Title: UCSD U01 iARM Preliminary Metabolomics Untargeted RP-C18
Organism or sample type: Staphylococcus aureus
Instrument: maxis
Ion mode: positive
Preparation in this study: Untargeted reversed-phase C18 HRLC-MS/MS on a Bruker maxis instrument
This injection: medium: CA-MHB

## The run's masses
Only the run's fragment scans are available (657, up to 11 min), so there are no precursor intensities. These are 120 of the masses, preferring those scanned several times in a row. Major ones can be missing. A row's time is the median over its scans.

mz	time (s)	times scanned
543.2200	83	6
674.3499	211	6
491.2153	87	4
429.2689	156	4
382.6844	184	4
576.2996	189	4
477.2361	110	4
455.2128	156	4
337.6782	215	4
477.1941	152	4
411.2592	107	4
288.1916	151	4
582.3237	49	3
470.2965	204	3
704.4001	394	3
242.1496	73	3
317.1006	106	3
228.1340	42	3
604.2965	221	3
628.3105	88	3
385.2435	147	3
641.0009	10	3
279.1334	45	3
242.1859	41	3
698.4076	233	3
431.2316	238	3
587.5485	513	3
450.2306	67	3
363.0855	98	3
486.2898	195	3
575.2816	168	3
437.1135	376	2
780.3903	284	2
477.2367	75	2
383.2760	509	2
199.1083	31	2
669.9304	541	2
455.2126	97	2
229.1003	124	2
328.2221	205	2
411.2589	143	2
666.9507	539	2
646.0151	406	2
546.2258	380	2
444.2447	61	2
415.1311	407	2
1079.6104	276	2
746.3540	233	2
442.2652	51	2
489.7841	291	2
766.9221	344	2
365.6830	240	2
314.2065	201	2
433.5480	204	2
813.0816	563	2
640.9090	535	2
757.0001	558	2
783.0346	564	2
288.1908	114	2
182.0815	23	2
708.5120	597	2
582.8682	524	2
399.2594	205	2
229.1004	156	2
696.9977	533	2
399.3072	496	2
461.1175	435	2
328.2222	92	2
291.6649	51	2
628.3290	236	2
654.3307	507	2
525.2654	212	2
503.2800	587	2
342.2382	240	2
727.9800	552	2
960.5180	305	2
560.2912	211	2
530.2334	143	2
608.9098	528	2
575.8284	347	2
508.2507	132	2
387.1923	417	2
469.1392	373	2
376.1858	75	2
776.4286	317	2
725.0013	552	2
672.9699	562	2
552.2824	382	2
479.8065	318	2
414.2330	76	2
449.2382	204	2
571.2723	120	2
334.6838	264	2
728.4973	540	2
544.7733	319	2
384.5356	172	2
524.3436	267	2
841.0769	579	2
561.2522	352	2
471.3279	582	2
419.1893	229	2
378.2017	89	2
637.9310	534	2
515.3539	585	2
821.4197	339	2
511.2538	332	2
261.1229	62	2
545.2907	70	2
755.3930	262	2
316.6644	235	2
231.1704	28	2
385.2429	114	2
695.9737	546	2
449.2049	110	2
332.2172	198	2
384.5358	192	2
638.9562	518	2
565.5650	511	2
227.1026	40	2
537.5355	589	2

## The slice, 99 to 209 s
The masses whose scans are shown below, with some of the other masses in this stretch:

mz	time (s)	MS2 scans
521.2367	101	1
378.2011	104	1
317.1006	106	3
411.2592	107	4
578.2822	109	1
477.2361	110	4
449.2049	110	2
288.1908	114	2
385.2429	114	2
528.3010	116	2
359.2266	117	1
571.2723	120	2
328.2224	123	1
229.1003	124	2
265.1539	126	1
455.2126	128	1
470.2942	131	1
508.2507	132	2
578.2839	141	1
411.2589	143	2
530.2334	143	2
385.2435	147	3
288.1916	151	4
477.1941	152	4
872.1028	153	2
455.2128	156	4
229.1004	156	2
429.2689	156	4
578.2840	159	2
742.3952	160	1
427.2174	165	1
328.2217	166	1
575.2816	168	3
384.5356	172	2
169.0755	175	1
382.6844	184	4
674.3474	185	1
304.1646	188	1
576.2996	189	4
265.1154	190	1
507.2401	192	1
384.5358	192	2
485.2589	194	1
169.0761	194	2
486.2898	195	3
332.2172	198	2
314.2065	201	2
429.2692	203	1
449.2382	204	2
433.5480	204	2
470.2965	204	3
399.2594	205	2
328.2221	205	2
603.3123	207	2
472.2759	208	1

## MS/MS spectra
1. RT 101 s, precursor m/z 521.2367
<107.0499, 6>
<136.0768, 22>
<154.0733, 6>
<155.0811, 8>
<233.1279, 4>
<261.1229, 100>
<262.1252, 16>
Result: The ion is C28H33N4O6+.
Peak assignments: 107.0499 C7H7O+ | 136.0768 C8H10NO+ | 154.0733 C4H12NO5+ | 155.0811 C7H11N2O2+

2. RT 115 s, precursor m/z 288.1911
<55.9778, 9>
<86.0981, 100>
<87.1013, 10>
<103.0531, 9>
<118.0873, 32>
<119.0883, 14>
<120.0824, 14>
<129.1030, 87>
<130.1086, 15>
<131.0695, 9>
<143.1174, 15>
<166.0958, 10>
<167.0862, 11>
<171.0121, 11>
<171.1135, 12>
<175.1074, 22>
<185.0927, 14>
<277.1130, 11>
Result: Likely formula C13H25N3O4 ([M+H]+, ion C13H26N3O4+). This scan alone may not settle the call.
Peak assignments: 86.0981 C5H12N+ | 103.0531 C8H7+ | 118.0873 C5H12NO2+ | 120.0824 C8H10N+ | 129.1030 C6H13N2O+ | 143.1174 C7H15N2O+ | 171.1135 C8H15N2O2+ | 175.1074 C7H15N2O3+ | 185.0927 C8H13N2O3+
Chance of each structure for C13H25N3O4 [M+H]+: Leu-Gly-Val, CC(C)CC(N)C(=O)NCC(=O)NC(C(=O)O)C(C)C, p=15% | Gly-Ile-Val, CCC(C)C(NC(=O)CN)C(=O)NC(C(=O)O)C(C)C, p=12% | Gly-Leu-Val, CC(C)CC(NC(=O)CN)C(=O)NC(C(=O)O)C(C)C, p=7% | Ile-Gly-Val, CCC(C)C(N)C(=O)NCC(=O)NC(C(=O)O)C(C)C, p=3% | none of these, p=63%

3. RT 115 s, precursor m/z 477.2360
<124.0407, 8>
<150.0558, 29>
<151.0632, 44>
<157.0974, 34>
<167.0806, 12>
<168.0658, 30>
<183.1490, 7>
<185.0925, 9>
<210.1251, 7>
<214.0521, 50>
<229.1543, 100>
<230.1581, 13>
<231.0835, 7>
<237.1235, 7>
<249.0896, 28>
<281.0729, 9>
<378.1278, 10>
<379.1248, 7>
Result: Likely formula C20H36N4O7S ([M+H]+, ion C20H37N4O7S+). Likely class: Polypeptides.
Peak assignments: 124.0407 C6H6NO2+ | 150.0558 C8H8NO2+ | 157.0974 C7H13N2O2+ | 167.0806 C8H11N2O2+ | 168.0658 C8H10NO3+ | 183.1490 C10H19N2O+ | 185.0925 C8H13N2O3+ | 210.1251 C10H16N3O2+ | 229.1543 C11H21N2O3+ | 237.1235 C12H17N2O3+ | 281.0729 C10H17O7S+
Chance of each structure for C20H36N4O7S [M+H]+: CCC(C)C(NC(=O)C1CCCN1C(=O)C(CCS(C)=O)NC(=O)C(N)C(C)O)C(=O)O (in silico), p=8% | CC(C)CC(NC(=O)C1CCCN1C(=O)C(CCS(C)=O)NC(=O)C(N)C(C)O)C(=O)O (in silico), p=3% | none of these, p=89%

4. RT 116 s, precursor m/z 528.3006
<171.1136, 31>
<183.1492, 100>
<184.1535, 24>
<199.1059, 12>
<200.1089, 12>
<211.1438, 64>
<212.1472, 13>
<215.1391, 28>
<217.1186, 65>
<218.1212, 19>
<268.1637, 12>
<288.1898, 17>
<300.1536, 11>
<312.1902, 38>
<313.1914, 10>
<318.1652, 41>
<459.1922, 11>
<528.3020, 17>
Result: Likely formula C24H41N5O8 ([M+H]+, ion C24H42N5O8+).
Peak assignments: 171.1136 C8H15N2O2+ | 183.1492 C10H19N2O+ | 199.1059 C4H15N4O5+ | 200.1089 C13H14NO+ | 211.1438 C11H19N2O2+ | 215.1391 C10H19N2O3+ | 217.1186 C9H17N2O4+ | 288.1898 C13H26N3O4+ | 528.3020 precursor
Chance of each structure for C24H41N5O8 [M+H]+: CCC(C)C(NC(=O)C1CCCN1)C(=O)NC(C(=O)N1CCCC1C(=O)NC(C(=O)O)C(C)O)C(C)O (in silico), p=8% | CC(C)CC(NC(=O)C1CCCN1)C(=O)NC(C(=O)N1CCCC1C(=O)NC(C(=O)O)C(C)O)C(C)O (in silico), p=5% | none of these, p=87%

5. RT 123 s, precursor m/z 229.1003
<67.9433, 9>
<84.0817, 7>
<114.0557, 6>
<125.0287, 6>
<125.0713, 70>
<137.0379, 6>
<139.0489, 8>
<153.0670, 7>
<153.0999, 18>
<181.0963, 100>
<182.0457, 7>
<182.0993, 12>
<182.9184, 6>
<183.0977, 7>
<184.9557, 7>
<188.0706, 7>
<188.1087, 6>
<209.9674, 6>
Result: Ion formula probably C10H17N2O2S+.
Peak assignments: 84.0817 C5H10N+ | 114.0557 C5H8NO2+ | 125.0713 C6H9N2O+ | 137.0379 C3H9N2O2S+ | 139.0489 C6H7N2O2+ | 153.0670 C7H9N2O2+ | 181.0963 C9H13N2O2+ | 183.0977 C9H15N2S+
Chance of each structure for C10H16N2O2S [M+H]+: cyclo(methionylpropyl), CSCCC1NC(=O)C2CCCN2C1=O, p=38% | none of these, p=62%

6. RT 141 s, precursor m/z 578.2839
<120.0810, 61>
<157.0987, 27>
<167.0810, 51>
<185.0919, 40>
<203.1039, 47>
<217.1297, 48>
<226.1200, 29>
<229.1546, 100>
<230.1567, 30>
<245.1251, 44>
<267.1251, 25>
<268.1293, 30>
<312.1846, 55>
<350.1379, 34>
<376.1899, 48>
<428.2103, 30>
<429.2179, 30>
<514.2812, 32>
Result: Likely formula C24H43N5O9S ([M+H]+, ion C24H44N5O9S+). This scan alone may not settle the call.
Peak assignments: 120.0810 C8H10N+ | 157.0987 C7H13N2O2+ | 167.0810 C8H11N2O2+ | 185.0919 C8H13N2O3+ | 203.1039 C8H15N2O4+ | 217.1297 C8H17N4O3+ | 226.1200 C10H16N3O3+ | 229.1546 C11H21N2O3+ | 245.1251 C9H17N4O4+ | 268.1293 C12H18N3O4+

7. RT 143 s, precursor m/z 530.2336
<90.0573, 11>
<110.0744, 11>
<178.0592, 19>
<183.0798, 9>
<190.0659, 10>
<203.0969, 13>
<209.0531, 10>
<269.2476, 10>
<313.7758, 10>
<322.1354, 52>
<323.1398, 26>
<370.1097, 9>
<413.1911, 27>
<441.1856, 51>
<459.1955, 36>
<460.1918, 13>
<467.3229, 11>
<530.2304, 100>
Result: Likely formula C22H33N7O7 ([M+Na]+, ion C22H33N7NaO7+). Another ion of the same compound would help confirm this.

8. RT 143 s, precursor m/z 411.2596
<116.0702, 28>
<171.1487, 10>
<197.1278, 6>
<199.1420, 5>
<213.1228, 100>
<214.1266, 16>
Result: [M+H]+ of C20H34N4O5; probably CC(C)C(N)C(=O)NC(C(=O)N1CCCC1C(=O)N1CCCC1C(=O)O)C(C)C or a near isomer. Likely class: Polypeptides.
Peak assignments: 116.0702 C5H10NO2+ | 171.1487 C9H19N2O+ | 197.1278 C10H17N2O2+ | 213.1228 C10H17N2O3+

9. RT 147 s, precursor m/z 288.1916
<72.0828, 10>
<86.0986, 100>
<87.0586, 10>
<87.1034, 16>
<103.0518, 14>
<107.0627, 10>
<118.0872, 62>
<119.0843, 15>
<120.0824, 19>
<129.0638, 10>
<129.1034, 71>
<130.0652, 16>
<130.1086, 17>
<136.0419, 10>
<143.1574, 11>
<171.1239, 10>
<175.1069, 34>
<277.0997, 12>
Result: Likely formula C13H25N3O4 ([M+H]+, ion C13H26N3O4+). This scan alone may not settle the call.
Peak assignments: 72.0828 C4H10N+ | 86.0986 C5H12N+ | 103.0518 C3H7N2O2+ | 118.0872 C5H12NO2+ | 119.0843 C9H11+ | 120.0824 C8H10N+ | 129.1034 C6H13N2O+ | 130.0652 C9H8N+ | 175.1069 C7H15N2O3+
Chance of each structure for C13H25N3O4 [M+H]+: Leu-Gly-Val, CC(C)CC(N)C(=O)NCC(=O)NC(C(=O)O)C(C)C, p=13% | Gly-Ile-Val, CCC(C)C(NC(=O)CN)C(=O)NC(C(=O)O)C(C)C, p=7% | Gly-Val-Ile, CCC(C)C(NC(=O)C(NC(=O)CN)C(C)C)C(=O)O, p=4% | Ile-Gly-Val, CCC(C)C(N)C(=O)NCC(=O)NC(C(=O)O)C(C)C, p=4% | Gly-Leu-Val, CC(C)CC(NC(=O)CN)C(=O)NC(C(=O)O)C(C)C, p=3% | none of these, p=69%

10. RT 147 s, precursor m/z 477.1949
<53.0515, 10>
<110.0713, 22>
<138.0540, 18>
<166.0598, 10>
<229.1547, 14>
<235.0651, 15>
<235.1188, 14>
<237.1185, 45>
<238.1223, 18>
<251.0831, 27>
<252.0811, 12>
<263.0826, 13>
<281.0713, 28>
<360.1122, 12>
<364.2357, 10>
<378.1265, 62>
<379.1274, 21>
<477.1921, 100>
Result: Likely formula C20H30N4O8 ([M+Na]+, ion C20H30N4NaO8+). This scan alone may not settle the call.
Peak assignments: 110.0713 C5H8N3+ | 235.0651 C4H12N4NaO6+ | 237.1185 C7H17N4O5+ | 360.1122 C18H18NO7+ | 378.1265 C15H21N3NaO7+ | 477.1921 precursor
Chance of each structure for C20H30N4O8 [M+Na]+: CC(C)C(NC(=O)C1CCCN1C(=O)C(CCC(=O)O)NC(=O)C1CCC(=O)N1)C(=O)O (in silico), p=17% | none of these, p=83%

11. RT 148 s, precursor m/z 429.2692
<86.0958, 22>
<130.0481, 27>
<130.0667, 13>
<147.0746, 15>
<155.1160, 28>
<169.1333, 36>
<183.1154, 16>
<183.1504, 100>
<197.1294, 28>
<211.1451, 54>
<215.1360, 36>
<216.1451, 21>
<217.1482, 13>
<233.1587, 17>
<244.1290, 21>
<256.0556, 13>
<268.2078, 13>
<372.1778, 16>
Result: Fragments with one fitting formula: 86.0958 C5H12N+. Possible markers: 86.0958 (leucine or isoleucine immonium). Formula: undetermined. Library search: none.

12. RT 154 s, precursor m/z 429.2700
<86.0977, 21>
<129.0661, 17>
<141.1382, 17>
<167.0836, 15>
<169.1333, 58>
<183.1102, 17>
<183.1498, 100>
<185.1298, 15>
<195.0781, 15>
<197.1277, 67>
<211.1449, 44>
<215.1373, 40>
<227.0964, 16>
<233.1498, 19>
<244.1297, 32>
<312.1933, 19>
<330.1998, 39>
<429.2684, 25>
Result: Ion formula probably C20H37N4O6+. Likely class: Polypeptides. This scan alone may not settle the call.
Peak assignments: 86.0977 C5H12N+ | 129.0661 C5H9N2O2+ | 141.1382 C8H17N2+ | 167.0836 C8H11N2O2+ | 169.1333 C9H17N2O+ | 183.1102 C4H15N4O4+ | 183.1498 C10H19N2O+ | 185.1298 C9H17N2O2+ | 195.0781 C9H11N2O3+ | 197.1277 C10H17N2O2+ | 211.1449 C11H19N2O2+ | 215.1373 C10H19N2O3+ | 233.1498 C10H21N2O4+ | 244.1297 C10H18N3O4+ | 312.1933 C15H26N3O4+ | 330.1998 C15H28N3O5+ | 429.2684 precursor

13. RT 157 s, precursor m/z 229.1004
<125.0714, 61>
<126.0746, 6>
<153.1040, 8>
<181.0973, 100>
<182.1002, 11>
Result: Tentatively cyclo(methionylpropyl), CSCCC1NC(=O)C2CCCN2C1=O or a related isomer (C10H16N2O2S, [M+H]+).
Peak assignments: 125.0714 C6H9N2O+ | 153.1040 C8H13N2O+ | 181.0973 C9H13N2O2+

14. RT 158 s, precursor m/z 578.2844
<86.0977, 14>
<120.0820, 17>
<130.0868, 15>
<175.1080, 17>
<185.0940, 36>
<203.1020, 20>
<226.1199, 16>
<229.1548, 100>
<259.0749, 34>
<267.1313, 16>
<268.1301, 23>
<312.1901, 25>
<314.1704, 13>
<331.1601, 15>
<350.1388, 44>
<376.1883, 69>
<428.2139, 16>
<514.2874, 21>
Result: Likely formula C24H43N5O9S ([M+H]+, ion C24H44N5O9S+). This scan alone may not settle the call.
Peak assignments: 86.0977 C5H12N+ | 120.0820 C8H10N+ | 130.0868 C6H12NO2+ | 175.1080 C7H15N2O3+ | 185.0940 C8H13N2O3+ | 226.1199 C10H16N3O3+ | 229.1548 C11H21N2O3+ | 268.1301 C12H18N3O4+

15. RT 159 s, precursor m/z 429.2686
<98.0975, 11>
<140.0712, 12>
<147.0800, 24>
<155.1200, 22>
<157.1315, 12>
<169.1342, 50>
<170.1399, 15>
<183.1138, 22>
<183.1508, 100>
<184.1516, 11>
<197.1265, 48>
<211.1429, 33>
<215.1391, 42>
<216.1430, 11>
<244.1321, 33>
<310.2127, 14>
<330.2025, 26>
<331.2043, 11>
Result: The ion is C20H37N4O6+. Likely class: Polypeptides. This scan alone may not settle the call.
Peak assignments: 98.0975 C6H12N+ | 140.0712 C7H10NO2+ | 147.0800 C10H11O+ | 155.1200 C8H15N2O+ | 169.1342 C9H17N2O+ | 183.1138 C9H15N2O2+ | 183.1508 C10H19N2O+ | 197.1265 C5H17N4O4+ | 215.1391 C10H19N2O3+ | 244.1321 C10H18N3O4+ | 310.2127 C16H28N3O3+ | 330.2025 C15H28N3O5+

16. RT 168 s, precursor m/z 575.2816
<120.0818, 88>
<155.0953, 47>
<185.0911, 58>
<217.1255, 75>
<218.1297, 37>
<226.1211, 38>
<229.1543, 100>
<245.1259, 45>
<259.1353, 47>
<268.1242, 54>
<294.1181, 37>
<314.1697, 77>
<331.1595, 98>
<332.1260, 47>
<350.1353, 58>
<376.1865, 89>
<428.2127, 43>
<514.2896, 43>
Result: Tentatively NC(=O)CCC(NC(=O)C1CCCN1C(=O)C1CCCN1C(=O)C(N)Cc1ccccc1)C(=O)NC(CO)C(=O)O or a related isomer (C27H38N6O8, [M+H]+). This scan alone may not settle the call.
Peak assignments: 120.0818 C8H10N+ | 217.1255 C14H17O2+ | 229.1543 C11H21N2O3+ | 245.1259 C9H17N4O4+ | 268.1242 C7H18N5O6+ | 332.1260 C16H18N3O5+

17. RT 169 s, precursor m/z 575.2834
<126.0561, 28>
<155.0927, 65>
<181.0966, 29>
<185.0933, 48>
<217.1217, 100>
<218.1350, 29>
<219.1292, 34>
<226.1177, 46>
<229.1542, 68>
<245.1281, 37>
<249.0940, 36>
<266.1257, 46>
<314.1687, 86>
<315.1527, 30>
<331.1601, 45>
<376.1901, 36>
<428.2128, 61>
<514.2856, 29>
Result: Tentatively NC(=O)CCC(NC(=O)C1CCCN1C(=O)C1CCCN1C(=O)C(N)Cc1ccccc1)C(=O)NC(CO)C(=O)O or a related isomer (C27H38N6O8, [M+H]+). This scan alone may not settle the call.
Peak assignments: 126.0561 C6H8NO2+ | 155.0927 C6H11N4O+ | 181.0966 C9H13N2O2+ | 185.0933 C8H13N2O3+ | 229.1542 C11H21N2O3+

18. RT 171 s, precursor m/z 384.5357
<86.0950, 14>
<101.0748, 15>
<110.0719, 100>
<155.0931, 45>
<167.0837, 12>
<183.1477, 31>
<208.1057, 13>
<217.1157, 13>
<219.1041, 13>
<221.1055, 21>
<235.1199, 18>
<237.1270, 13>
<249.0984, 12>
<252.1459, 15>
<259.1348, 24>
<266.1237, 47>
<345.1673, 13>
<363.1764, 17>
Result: Fragments with one fitting formula: 86.0950 C5H12N+. Formula: undetermined. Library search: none.

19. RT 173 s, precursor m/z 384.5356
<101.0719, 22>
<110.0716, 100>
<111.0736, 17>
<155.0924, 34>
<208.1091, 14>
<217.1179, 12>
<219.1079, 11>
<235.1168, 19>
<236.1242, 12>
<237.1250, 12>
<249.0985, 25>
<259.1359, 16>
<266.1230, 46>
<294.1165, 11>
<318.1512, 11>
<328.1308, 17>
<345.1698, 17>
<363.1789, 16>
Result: Fragments with one fitting formula: 101.0719 C4H9N2O+. Formula: undetermined. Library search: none.

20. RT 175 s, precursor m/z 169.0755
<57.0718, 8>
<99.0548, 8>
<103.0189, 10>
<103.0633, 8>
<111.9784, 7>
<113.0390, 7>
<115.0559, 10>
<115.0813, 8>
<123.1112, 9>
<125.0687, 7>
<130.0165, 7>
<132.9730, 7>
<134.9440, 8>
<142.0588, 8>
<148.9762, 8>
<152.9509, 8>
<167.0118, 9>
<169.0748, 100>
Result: Ion formula probably C11H9N2+. This scan alone may not settle the call.

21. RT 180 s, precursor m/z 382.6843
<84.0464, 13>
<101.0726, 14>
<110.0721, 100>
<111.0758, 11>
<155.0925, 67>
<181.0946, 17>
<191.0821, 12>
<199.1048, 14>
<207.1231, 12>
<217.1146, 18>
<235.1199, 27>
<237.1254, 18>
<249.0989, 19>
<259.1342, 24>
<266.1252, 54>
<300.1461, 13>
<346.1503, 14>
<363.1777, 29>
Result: Fragments with one fitting formula: 101.0726 C4H9N2O+, 84.0464 C4H6NO+. Formula: undetermined. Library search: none.

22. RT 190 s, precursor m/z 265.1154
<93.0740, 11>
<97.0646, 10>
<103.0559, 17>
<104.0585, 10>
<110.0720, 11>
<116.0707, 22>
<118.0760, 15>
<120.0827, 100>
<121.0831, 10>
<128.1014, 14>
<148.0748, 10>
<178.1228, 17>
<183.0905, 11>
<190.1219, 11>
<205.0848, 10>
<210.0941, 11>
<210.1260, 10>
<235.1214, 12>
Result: Ion formula probably C11H18N2NaO4+. Another ion of the same compound would help confirm this.
Peak assignments: 103.0559 C8H7+ | 116.0707 C5H10NO2+ | 120.0827 C8H10N+ | 190.1219 C10H17NNaO+ | 205.0848 C10H14NaO3+

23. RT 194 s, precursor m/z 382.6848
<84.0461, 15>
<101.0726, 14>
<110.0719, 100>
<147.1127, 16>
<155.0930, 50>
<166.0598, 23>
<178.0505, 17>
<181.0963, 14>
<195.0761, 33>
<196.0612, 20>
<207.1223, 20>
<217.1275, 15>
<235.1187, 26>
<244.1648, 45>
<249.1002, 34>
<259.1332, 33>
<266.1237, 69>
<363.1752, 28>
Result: Fragments with one fitting formula: 101.0726 C4H9N2O+, 84.0461 C4H6NO+. Formula: undetermined. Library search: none.

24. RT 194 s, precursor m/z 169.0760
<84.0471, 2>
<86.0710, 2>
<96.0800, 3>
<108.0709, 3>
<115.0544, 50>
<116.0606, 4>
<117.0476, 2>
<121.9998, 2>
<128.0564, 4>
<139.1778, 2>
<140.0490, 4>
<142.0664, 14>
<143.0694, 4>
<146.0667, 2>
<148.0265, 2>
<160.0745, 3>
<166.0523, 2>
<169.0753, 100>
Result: Likely formula C11H8N2 ([M+H]+, ion C11H9N2+).
Peak assignments: 115.0544 C9H7+ | 140.0490 C10H6N+ | 142.0664 C10H8N+ | 169.0753 precursor
Chance of each structure for C11H8N2 [M+H]+: Norharman, c1ccc2c(c1)[nH]c1cnccc12, p=26% | Carboline, c1ccc2c(c1)[nH]c1ncccc12, p=7% | none of these, p=67%

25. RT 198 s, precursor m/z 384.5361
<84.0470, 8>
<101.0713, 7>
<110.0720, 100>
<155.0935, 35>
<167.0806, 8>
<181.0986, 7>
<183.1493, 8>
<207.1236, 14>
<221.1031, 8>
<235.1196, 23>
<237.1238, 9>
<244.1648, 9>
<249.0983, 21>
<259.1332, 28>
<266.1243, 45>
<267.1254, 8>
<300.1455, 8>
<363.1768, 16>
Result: Fragments with one fitting formula: 101.0713 C4H9N2O+. Formula: undetermined. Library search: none.

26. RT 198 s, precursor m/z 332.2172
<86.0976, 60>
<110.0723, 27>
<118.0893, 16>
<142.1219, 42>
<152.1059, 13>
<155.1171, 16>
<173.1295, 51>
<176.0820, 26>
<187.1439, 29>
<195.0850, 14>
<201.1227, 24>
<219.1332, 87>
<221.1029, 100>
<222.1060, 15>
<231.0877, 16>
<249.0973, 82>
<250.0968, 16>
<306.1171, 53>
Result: Likely formula C15H29N3O5 ([M+H]+, ion C15H30N3O5+).
Peak assignments: 86.0976 C5H12N+ | 110.0723 C5H8N3+ | 142.1219 C8H16NO+ | 152.1059 C9H14NO+ | 155.1171 C8H15N2O+ | 173.1295 C8H17N2O2+ | 176.0820 C9H10N3O+ | 187.1439 C9H19N2O2+ | 201.1227 C9H17N2O3+ | 219.1332 C9H19N2O4+

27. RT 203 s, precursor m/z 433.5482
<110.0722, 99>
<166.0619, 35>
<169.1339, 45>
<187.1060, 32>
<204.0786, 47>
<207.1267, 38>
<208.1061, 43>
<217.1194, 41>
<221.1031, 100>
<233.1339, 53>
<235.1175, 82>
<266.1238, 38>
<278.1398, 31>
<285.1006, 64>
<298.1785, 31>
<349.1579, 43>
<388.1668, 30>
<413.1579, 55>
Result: Formula: undetermined. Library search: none.

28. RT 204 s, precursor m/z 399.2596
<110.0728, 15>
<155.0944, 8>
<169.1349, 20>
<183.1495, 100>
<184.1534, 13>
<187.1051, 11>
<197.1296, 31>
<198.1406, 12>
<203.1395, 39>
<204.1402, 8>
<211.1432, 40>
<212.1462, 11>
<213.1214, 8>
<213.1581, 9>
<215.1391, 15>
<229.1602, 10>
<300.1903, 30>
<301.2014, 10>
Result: Likely formula C19H34N4O5 ([M+H]+, ion C19H35N4O5+). This scan alone may not settle the call.
Peak assignments: 110.0728 C5H8N3+ | 155.0944 C6H11N4O+ | 169.1349 C9H17N2O+ | 183.1495 C10H19N2O+ | 197.1296 C10H17N2O2+ | 203.1395 C9H19N2O3+ | 213.1214 C5H17N4O5+ | 213.1581 C11H21N2O2+ | 215.1391 C10H19N2O3+ | 229.1602 C16H21O+ | 300.1903 C14H26N3O4+
Chance of each structure for C19H34N4O5 [M+H]+: CCC(C)C(NC(=O)C1CCCN1C(=O)C(N)C(C)C)C(=O)NC(C)C(=O)O (in silico), p=5% | CC(C)CC(NC(=O)C1CCCN1C(=O)C(N)C(C)C)C(=O)NC(C)C(=O)O (in silico), p=5% | none of these, p=90%

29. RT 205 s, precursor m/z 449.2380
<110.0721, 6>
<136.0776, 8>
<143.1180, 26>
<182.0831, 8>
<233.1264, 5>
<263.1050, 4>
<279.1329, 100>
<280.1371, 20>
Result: Likely formula C22H32N4O6 ([M+H]+, ion C22H33N4O6+). Likely class: Polypeptides.
Peak assignments: 110.0721 C5H8N3+ | 136.0776 C8H10NO+ | 143.1180 C7H15N2O+ | 182.0831 C9H12NO3+ | 233.1264 C8H17N4O4+ | 263.1050 C13H15N2O4+
Chance of each structure for C22H32N4O6 [M+H]+: CCC(C)C(NC(=O)CN)C(=O)N1CCCC1C(=O)NC(Cc1ccc(O)cc1)C(=O)O (in silico), p=17% | CC(N)C(=O)NC(C(=O)N1CCCC1C(=O)NC(Cc1ccc(O)cc1)C(=O)O)C(C)C (in silico), p=3% | CC(C)CC(NC(=O)CN)C(=O)N1CCCC1C(=O)NC(Cc1ccc(O)cc1)C(=O)O (in silico), p=3% | none of these, p=77%

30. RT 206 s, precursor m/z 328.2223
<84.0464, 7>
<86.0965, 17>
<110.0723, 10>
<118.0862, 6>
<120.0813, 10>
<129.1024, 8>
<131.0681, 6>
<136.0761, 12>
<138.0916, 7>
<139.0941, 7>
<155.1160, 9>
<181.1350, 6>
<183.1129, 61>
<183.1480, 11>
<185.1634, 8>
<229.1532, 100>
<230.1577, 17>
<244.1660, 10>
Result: Likely formula C16H29N3O4 ([M+H]+, ion C16H30N3O4+).
Peak assignments: 84.0464 C4H6NO+ | 86.0965 C5H12N+ | 110.0723 C5H8N3+ | 118.0862 C5H12NO2+ | 120.0813 C8H10N+ | 129.1024 C6H13N2O+ | 136.0761 C8H10NO+ | 138.0916 C8H12NO+ | 181.1350 C10H17N2O+ | 183.1129 C9H15N2O2+ | 183.1480 C10H19N2O+ | 185.1634 C10H21N2O+ | 229.1532 C11H21N2O3+ | 244.1660 C11H22N3O3+
Chance of each structure for C16H29N3O4 [M+H]+: Diprotin B, CC(C)CC(NC(=O)C1CCCN1C(=O)C(N)C(C)C)C(=O)O, p=14% | CCC(C)C(NC(=O)C1CCCN1C(=O)C(N)C(C)C)C(=O)O, p=8% | CC(C)C(N)C(=O)N1CCC(C(=O)NC(C(=O)O)C(C)C)CC1, p=8% | Val-Ile-Pro, CCC(C)C(NC(=O)C(N)C(C)C)C(=O)N1CCCC1C(=O)O, p=5% | none of these, p=65%

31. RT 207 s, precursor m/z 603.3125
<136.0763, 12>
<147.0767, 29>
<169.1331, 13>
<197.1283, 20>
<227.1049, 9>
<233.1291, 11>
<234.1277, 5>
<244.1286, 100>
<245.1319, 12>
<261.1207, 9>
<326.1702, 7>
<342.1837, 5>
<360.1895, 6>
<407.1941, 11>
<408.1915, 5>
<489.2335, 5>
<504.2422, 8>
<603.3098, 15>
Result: [M+H]+ of C29H42N6O8; probably CC(C)C(N)C(=O)N1CCCC1C(=O)NC(Cc1ccc(O)cc1)C(=O)N1CCCC1C(=O)NC(CCC(N)=O)C(=O)O or a near isomer. Likely class: Polypeptides.
Peak assignments: 136.0763 C8H10NO+ | 147.0767 C5H11N2O3+ | 169.1331 C9H17N2O+ | 197.1283 C10H17N2O2+ | 233.1291 C13H17N2O2+ | 234.1277 C17H16N+ | 261.1207 C9H17N4O5+ | 342.1837 C19H24N3O3+ | 489.2335 C24H33N4O7+ | 504.2422 C24H34N5O7+ | 603.3098 precursor

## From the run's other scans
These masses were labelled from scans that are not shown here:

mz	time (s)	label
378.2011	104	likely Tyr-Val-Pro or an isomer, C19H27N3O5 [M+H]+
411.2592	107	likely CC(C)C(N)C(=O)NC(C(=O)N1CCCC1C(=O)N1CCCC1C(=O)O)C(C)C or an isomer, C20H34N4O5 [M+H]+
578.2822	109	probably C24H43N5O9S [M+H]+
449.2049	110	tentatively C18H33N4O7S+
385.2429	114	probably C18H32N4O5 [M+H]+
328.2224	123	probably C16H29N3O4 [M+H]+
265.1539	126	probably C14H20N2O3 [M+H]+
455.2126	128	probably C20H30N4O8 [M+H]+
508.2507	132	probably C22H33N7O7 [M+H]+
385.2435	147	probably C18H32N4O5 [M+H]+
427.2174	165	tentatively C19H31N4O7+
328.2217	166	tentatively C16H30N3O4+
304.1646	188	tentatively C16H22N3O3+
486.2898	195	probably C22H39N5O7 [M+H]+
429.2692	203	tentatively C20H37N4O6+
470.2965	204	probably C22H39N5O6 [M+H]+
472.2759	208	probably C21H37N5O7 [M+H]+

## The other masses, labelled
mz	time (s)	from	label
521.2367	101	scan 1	C28H33N4O6+
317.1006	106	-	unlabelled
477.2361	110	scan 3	probably C20H36N4O7S [M+H]+
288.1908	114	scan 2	probably C13H25N3O4 [M+H]+
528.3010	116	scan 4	probably C24H41N5O8 [M+H]+
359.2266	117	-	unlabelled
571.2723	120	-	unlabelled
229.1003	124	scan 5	tentatively C10H17N2O2S+
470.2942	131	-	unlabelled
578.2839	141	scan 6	probably C24H43N5O9S [M+H]+
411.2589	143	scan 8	likely CC(C)C(N)C(=O)NC(C(=O)N1CCCC1C(=O)N1CCCC1C(=O)O)C(C)C or an isomer, C20H34N4O5 [M+H]+
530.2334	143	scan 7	probably C22H33N7O7 [M+Na]+
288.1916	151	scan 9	probably C13H25N3O4 [M+H]+
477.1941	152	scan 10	probably C20H30N4O8 [M+Na]+
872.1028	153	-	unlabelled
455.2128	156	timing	probably [M+H]+ of the molecule that gives 477.1941 (C20H30N4O8)
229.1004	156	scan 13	tentatively cyclo(methionylpropyl) or an isomer, C10H16N2O2S [M+H]+
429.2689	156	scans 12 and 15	tentatively C20H37N4O6+
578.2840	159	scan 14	probably C24H43N5O9S [M+H]+
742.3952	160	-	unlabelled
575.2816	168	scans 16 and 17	tentatively NC(=O)CCC(NC(=O)C1CCCN1C(=O)C1CCCN1C(=O)C(N)Cc1ccccc1)C(=O)NC(CO)C(=O)O or an isomer, C27H38N6O8 [M+H]+
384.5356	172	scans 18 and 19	unlabelled
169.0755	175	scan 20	tentatively C11H9N2+
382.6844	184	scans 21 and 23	unlabelled
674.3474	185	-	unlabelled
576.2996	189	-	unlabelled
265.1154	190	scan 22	tentatively C11H18N2NaO4+
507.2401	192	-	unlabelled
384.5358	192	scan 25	unlabelled
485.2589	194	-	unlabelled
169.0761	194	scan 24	probably C11H8N2 [M+H]+
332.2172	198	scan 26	probably C15H29N3O5 [M+H]+
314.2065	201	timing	probably [M+H-H2O]+ of the molecule that gives 332.2172 (C15H29N3O5)
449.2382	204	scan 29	probably C22H32N4O6 [M+H]+
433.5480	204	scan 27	unlabelled
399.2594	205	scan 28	probably C19H34N4O5 [M+H]+
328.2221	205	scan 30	probably C16H29N3O4 [M+H]+
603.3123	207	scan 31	likely CC(C)C(N)C(=O)N1CCCC1C(=O)NC(Cc1ccc(O)cc1)C(=O)N1CCCC1C(=O)NC(CCC(N)=O)C(=O)O or an isomer, C29H42N6O8 [M+H]+

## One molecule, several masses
- At 152 s, 2 masses probably come from one molecule, C20H30N4O8: 477.1941 [M+Na]+ and 455.2128 [M+H]+.
- At 198 s, 2 masses probably come from one molecule, C15H29N3O5: 332.2172 [M+H]+ and 314.2065 [M+H-H2O]+.